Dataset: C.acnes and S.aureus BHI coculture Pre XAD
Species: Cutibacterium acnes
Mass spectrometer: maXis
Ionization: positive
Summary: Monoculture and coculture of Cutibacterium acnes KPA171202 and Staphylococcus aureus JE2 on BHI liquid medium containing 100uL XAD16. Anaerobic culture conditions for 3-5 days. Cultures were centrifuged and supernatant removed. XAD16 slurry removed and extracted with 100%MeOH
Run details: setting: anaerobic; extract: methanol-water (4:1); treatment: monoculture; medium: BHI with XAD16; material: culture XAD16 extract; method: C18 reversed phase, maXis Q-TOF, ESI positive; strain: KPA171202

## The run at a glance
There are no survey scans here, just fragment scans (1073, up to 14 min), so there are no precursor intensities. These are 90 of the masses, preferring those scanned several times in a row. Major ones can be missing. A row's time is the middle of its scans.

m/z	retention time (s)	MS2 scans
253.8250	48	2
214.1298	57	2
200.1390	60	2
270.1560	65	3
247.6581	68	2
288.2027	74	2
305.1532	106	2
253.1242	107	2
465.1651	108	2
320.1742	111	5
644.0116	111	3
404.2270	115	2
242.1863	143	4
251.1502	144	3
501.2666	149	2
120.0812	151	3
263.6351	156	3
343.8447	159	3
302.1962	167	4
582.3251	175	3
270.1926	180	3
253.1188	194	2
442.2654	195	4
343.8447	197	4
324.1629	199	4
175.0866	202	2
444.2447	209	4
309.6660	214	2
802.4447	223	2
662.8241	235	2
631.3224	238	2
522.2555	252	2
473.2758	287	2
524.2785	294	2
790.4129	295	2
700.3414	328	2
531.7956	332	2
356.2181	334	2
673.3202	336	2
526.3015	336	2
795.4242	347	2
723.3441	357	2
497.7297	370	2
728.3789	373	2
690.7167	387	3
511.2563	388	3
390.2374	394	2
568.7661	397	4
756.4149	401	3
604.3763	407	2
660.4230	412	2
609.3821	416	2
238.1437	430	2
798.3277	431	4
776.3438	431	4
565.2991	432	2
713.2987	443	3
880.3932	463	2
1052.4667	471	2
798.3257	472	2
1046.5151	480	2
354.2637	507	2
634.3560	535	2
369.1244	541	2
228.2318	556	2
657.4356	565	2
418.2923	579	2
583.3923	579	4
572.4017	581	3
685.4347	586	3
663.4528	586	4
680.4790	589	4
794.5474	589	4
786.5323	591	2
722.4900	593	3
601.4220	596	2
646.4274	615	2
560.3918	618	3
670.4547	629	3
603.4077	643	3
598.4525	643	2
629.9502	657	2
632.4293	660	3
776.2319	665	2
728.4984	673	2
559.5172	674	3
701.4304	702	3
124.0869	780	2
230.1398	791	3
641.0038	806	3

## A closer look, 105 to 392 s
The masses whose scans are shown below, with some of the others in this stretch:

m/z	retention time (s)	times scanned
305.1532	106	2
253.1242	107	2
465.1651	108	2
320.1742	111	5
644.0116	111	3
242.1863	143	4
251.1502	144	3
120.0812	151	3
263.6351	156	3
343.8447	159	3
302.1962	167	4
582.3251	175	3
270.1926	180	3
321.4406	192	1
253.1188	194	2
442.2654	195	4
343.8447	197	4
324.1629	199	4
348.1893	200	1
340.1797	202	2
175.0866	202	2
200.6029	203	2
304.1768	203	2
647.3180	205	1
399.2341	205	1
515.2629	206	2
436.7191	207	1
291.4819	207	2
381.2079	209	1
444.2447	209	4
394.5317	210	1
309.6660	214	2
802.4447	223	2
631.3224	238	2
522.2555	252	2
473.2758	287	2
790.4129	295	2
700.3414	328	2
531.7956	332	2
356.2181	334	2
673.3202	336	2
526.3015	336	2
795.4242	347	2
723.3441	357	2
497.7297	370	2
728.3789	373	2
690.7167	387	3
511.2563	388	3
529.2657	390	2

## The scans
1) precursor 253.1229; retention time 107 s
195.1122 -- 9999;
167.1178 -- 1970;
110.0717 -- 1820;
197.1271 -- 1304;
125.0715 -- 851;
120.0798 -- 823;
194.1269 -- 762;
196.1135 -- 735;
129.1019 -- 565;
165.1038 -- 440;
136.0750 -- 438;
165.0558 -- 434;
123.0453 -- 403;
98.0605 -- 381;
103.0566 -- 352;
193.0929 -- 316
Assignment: Fragments with one fitting formula: 129.1019 C6H13N2O+, 110.0717 C5H8N3+.

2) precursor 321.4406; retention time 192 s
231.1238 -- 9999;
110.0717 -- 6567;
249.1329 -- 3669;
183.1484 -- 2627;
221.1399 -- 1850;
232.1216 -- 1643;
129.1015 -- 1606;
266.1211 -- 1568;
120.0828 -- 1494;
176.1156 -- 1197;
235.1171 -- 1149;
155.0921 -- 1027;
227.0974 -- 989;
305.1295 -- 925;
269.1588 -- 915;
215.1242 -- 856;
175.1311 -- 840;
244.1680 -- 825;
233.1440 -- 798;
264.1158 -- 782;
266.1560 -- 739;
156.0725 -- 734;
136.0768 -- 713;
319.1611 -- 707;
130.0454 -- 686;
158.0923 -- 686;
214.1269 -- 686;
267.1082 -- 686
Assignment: Unknown.

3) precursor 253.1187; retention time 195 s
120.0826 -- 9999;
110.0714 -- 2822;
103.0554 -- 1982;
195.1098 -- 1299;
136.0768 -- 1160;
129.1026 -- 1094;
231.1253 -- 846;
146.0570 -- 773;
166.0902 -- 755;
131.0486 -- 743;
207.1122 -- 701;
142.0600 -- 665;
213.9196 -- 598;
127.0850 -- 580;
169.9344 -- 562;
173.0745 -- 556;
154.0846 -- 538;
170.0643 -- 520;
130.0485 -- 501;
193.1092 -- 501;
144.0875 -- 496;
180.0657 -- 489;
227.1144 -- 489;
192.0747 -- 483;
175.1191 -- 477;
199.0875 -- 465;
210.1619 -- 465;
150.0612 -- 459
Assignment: Ion formula C12H17N2O4+; adduct and structure open. This scan alone may not settle the call. Some main peaks are unassigned, so the spectrum may be mixed.

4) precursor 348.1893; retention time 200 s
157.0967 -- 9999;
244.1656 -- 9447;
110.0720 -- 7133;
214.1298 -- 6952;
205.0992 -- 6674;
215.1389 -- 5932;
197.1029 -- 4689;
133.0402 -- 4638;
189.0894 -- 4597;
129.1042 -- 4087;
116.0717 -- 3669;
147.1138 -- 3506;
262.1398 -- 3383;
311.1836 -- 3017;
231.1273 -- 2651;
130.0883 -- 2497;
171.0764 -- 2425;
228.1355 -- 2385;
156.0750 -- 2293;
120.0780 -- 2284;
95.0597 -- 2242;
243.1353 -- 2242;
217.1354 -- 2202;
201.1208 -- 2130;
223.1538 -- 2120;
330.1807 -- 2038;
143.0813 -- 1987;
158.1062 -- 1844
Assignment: Fragments with one fitting formula: 171.0764 C7H11N2O3+, 143.0813 C6H11N2O2+.

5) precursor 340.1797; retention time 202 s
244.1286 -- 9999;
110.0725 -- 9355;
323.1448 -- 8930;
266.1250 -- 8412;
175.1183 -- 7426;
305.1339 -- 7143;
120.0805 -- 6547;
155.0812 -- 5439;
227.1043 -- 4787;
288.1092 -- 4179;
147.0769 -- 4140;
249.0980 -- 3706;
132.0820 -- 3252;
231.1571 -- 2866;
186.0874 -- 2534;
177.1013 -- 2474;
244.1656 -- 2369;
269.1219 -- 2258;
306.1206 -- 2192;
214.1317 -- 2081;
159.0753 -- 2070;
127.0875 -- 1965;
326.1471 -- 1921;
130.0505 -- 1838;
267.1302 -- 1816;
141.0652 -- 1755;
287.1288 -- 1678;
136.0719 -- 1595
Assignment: Fragments with one fitting formula: 155.0812 C7H11N2O2+, 120.0805 C8H10N+.

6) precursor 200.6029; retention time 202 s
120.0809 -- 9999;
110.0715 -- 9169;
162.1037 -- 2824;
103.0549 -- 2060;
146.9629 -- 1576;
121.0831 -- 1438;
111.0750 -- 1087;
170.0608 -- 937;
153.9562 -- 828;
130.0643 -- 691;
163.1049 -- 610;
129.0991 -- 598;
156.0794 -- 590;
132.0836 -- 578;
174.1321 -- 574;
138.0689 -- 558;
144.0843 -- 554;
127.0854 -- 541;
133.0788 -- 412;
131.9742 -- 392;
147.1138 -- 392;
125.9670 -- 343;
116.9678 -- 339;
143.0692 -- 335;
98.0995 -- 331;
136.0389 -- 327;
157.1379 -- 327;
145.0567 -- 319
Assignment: Unknown.

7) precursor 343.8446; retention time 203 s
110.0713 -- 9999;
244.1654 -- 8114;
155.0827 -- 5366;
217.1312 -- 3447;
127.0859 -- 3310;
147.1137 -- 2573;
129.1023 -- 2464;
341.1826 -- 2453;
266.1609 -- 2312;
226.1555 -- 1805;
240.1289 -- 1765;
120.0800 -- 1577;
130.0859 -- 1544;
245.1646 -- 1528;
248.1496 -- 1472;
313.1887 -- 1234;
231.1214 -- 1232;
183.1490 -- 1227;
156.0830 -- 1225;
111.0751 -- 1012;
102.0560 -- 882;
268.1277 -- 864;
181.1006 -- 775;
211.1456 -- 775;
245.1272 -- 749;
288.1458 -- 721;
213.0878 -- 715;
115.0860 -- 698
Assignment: Fragments with one fitting formula: 130.0859 C6H12NO2+, 129.1023 C6H13N2O+, 110.0713 C5H8N3+.

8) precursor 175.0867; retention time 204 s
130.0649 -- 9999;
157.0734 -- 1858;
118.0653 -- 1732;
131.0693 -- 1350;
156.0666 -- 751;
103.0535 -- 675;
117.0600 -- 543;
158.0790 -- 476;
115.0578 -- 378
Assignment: Ion C10H11N2O+, likely [M+H]+ of C10H10N2O; structure open. This scan alone may not settle the call. (p = 0.92).
Peaks: 103.0535: C8H7+ loss of C2H4N2O; 118.0653: C8H8N+ loss of C2H3NO; 130.0649: C9H8N+ loss of CH3NO
Ranked candidates for C10H10N2O [M+H]+: 31% 2-amino-1-(1H-indol-3-yl)ethanone, NCC(=O)c1c[nH]c2ccccc12; 69% none of these

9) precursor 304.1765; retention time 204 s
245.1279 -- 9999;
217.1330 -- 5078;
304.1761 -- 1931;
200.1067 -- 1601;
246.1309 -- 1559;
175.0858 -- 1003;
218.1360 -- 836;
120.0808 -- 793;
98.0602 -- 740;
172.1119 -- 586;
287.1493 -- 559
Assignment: Likely N=C(N)NCCCC1NC(=O)C(Cc2ccccc2)NC1=O or a close isomer (C15H21N5O2, [M+H]+). (p = 0.75).
Peaks: 98.0602: C5H8NO+; 120.0808: C8H10N+ loss of C7H12N4O2; 172.1119: C12H14N+ loss of C3H8N4O2; 175.0858: C10H11N2O+ loss of C5H11N3O; 200.1067: C13H14NO+ loss of C2H8N4O; 217.1330: C13H17N2O+ loss of C2H5N3O; 245.1279: C14H17N2O2+ loss of CH5N3; 287.1493: C15H19N4O2+ loss of NH3; 304.1761: C15H22N5O2+ precursor

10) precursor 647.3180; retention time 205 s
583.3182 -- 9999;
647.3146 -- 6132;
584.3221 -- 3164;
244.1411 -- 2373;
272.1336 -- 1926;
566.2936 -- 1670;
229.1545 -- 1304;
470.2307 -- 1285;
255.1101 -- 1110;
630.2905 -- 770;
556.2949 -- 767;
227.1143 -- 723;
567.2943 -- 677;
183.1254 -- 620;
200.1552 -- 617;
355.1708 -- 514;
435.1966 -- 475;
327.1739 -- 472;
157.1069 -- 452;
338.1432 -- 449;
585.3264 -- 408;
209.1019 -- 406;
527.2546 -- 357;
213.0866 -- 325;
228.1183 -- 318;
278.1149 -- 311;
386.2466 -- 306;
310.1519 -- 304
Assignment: Tentative composition C26H47N8O9S+. (p = 0.87).
Peaks: 209.1019: C8H17O6+; 227.1143: C9H15N4O3+; 229.1545: C11H21N2O3+; 244.1411: C9H18N5O3+; 255.1101: C11H11N8+; 272.1336: C9H22NO8+; 566.2936: C25H40N7O8+; 583.3182: C25H43N8O8+ loss of CH4OS; 630.2905: C26H44N7O9S+ loss of NH3; 647.3146: C26H47N8O9S+ precursor

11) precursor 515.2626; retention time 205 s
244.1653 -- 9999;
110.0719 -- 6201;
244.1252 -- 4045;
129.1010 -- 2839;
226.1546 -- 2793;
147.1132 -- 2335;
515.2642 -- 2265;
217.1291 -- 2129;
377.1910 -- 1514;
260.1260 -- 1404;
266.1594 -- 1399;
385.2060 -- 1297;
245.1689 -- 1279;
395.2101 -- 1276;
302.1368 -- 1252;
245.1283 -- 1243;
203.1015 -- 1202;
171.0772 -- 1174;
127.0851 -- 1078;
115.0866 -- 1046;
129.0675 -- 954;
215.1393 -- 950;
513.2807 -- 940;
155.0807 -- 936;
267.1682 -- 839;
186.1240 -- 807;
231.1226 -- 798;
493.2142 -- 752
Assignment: Fragments with one fitting formula: 147.1132 C6H15N2O2+, 115.0866 C5H11N2O+.

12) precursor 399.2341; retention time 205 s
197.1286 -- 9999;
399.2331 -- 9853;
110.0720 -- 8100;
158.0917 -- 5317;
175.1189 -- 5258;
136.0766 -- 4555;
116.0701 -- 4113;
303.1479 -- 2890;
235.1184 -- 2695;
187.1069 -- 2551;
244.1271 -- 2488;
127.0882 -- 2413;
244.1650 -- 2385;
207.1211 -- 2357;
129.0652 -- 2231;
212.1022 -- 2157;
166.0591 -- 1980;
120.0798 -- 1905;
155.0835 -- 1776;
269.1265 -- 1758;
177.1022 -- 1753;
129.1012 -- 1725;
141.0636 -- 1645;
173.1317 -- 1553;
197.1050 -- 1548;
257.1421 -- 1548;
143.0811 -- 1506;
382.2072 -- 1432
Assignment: Tentative composition C17H31N6O5+. (p = 0.51).
Peaks: 110.0720: C5H8N3+; 116.0701: C5H10NO2+; 120.0798: C8H10N+; 129.0652: C5H9N2O2+; 136.0766: C8H10NO+; 143.0811: C6H11N2O2+; 158.0917: C6H12N3O2+; 173.1317: C13H17+; 175.1189: C6H15N4O2+; 177.1022: C10H13N2O+; 187.1069: C8H15N2O3+; 197.1050: C10H15NO3+•; 197.1286: C10H17N2O2+; 212.1022: C9H14N3O3+ loss of C8H17N3O2; 235.1184: C11H15N4O2+ loss of C6H16N2O3; 244.1271: C8H16N6O3+•; 244.1650: C11H22N3O3+ loss of C6H9N3O2; 382.2072: C17H28N5O5+ loss of NH3; 399.2331: C17H31N6O5+ precursor

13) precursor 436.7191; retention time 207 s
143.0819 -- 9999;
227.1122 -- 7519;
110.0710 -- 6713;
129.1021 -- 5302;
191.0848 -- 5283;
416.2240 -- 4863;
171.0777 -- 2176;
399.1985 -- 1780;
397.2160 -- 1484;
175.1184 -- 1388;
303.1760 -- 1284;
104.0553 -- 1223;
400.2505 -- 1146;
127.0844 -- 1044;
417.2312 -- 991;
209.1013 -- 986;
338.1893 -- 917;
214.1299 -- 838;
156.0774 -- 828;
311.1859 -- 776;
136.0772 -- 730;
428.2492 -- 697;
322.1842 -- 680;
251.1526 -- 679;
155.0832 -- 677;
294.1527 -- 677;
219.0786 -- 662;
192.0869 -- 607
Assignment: Fragments with one fitting formula: 143.0819 C6H11N2O2+, 129.1021 C6H13N2O+, 110.0710 C5H8N3+.

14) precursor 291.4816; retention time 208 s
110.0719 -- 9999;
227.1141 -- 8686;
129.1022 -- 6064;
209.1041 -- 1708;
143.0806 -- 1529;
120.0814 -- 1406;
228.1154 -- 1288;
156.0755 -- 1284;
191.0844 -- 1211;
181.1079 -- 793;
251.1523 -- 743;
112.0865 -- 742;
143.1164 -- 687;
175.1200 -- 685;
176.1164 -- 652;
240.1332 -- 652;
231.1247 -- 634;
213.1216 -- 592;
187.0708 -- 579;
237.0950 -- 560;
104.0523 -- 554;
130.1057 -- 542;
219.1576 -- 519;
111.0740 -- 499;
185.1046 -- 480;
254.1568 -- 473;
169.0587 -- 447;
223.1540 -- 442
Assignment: Not annotated.

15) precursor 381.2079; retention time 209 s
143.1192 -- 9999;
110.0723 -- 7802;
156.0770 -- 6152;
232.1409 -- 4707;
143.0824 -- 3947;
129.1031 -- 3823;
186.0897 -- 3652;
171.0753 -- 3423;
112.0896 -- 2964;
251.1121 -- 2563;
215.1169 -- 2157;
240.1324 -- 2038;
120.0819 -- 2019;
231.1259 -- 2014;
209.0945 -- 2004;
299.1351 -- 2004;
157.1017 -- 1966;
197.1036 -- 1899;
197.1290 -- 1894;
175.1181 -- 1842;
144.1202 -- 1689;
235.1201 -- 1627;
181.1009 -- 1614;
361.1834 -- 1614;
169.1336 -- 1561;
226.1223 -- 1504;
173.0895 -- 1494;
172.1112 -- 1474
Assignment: Fragments with one fitting formula: 169.1336 C9H17N2O+, 157.1017 C12H13+, 156.0770 C6H10N3O2+.

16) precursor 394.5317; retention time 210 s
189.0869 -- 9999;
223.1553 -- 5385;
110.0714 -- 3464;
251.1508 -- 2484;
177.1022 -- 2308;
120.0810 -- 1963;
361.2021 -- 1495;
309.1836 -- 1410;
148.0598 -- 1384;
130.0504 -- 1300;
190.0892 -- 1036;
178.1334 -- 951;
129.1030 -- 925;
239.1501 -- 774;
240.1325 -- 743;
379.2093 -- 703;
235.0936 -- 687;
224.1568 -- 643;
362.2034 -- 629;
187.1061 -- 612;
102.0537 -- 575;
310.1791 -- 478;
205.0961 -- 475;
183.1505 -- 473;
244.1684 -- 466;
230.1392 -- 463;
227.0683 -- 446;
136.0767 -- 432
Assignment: Fragments with one fitting formula: 130.0504 C5H8NO3+, 120.0810 C8H10N+, 110.0714 C5H8N3+.

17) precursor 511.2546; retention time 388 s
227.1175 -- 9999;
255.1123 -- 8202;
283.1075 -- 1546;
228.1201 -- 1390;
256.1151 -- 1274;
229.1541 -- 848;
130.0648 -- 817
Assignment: Ion C27H35N4O6+, likely [M+H]+ of C27H34N4O6; structure open. (p = 0.95).
Peaks: 130.0648: C9H8N+; 227.1175: C14H15N2O+; 229.1541: C11H21N2O3+; 255.1123: C15H15N2O2+; 283.1075: C16H15N2O3+

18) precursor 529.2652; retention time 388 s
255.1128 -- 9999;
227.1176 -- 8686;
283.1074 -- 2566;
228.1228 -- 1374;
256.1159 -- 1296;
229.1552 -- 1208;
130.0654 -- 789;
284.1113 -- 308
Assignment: Ion formula C27H37N4O7+; adduct and structure open. Another ion of the same compound would help confirm this. (p = 0.91).
Peaks: 130.0654: C9H8N+; 227.1176: C14H15N2O+; 229.1552: C11H21N2O3+; 255.1128: C15H15N2O2+; 283.1074: C16H15N2O3+

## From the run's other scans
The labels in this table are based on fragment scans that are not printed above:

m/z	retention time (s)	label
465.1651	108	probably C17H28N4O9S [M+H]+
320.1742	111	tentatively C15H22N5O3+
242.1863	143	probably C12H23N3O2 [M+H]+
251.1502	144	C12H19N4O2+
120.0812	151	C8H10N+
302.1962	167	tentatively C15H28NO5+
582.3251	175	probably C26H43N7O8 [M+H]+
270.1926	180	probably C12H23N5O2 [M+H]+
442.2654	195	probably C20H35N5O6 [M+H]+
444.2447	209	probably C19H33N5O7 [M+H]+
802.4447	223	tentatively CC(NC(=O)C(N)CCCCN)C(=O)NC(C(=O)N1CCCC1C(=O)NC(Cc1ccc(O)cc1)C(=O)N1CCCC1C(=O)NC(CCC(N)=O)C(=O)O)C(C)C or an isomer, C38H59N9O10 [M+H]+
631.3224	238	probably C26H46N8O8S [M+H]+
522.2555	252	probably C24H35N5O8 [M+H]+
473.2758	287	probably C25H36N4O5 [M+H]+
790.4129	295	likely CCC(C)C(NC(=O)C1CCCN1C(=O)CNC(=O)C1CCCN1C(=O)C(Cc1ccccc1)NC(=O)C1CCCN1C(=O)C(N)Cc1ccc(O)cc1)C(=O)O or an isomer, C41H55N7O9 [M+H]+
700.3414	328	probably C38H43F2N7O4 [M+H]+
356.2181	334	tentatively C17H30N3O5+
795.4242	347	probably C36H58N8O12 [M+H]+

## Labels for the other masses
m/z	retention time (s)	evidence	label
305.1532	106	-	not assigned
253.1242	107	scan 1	not assigned
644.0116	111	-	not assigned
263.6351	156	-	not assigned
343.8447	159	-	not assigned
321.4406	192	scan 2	not assigned
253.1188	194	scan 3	probably C12H17N2O4+ (the spectrum may be mixed)
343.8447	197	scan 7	not assigned
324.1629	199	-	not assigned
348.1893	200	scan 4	not assigned
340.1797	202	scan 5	not assigned
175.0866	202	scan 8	probably C10H10N2O [M+H]+
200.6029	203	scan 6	not assigned
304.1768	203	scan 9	likely N=C(N)NCCCC1NC(=O)C(Cc2ccccc2)NC1=O or an isomer, C15H21N5O2 [M+H]+
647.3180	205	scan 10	tentatively C26H47N8O9S+
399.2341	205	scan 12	tentatively C17H31N6O5+
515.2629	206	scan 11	not assigned
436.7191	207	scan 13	not assigned
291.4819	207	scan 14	not assigned
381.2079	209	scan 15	not assigned
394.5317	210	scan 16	not assigned
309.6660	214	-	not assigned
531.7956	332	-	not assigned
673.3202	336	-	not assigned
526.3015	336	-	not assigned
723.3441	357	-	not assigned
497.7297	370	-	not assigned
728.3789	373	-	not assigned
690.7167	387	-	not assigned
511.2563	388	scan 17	probably C27H34N4O6 [M+H]+
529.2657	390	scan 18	probably C27H37N4O7+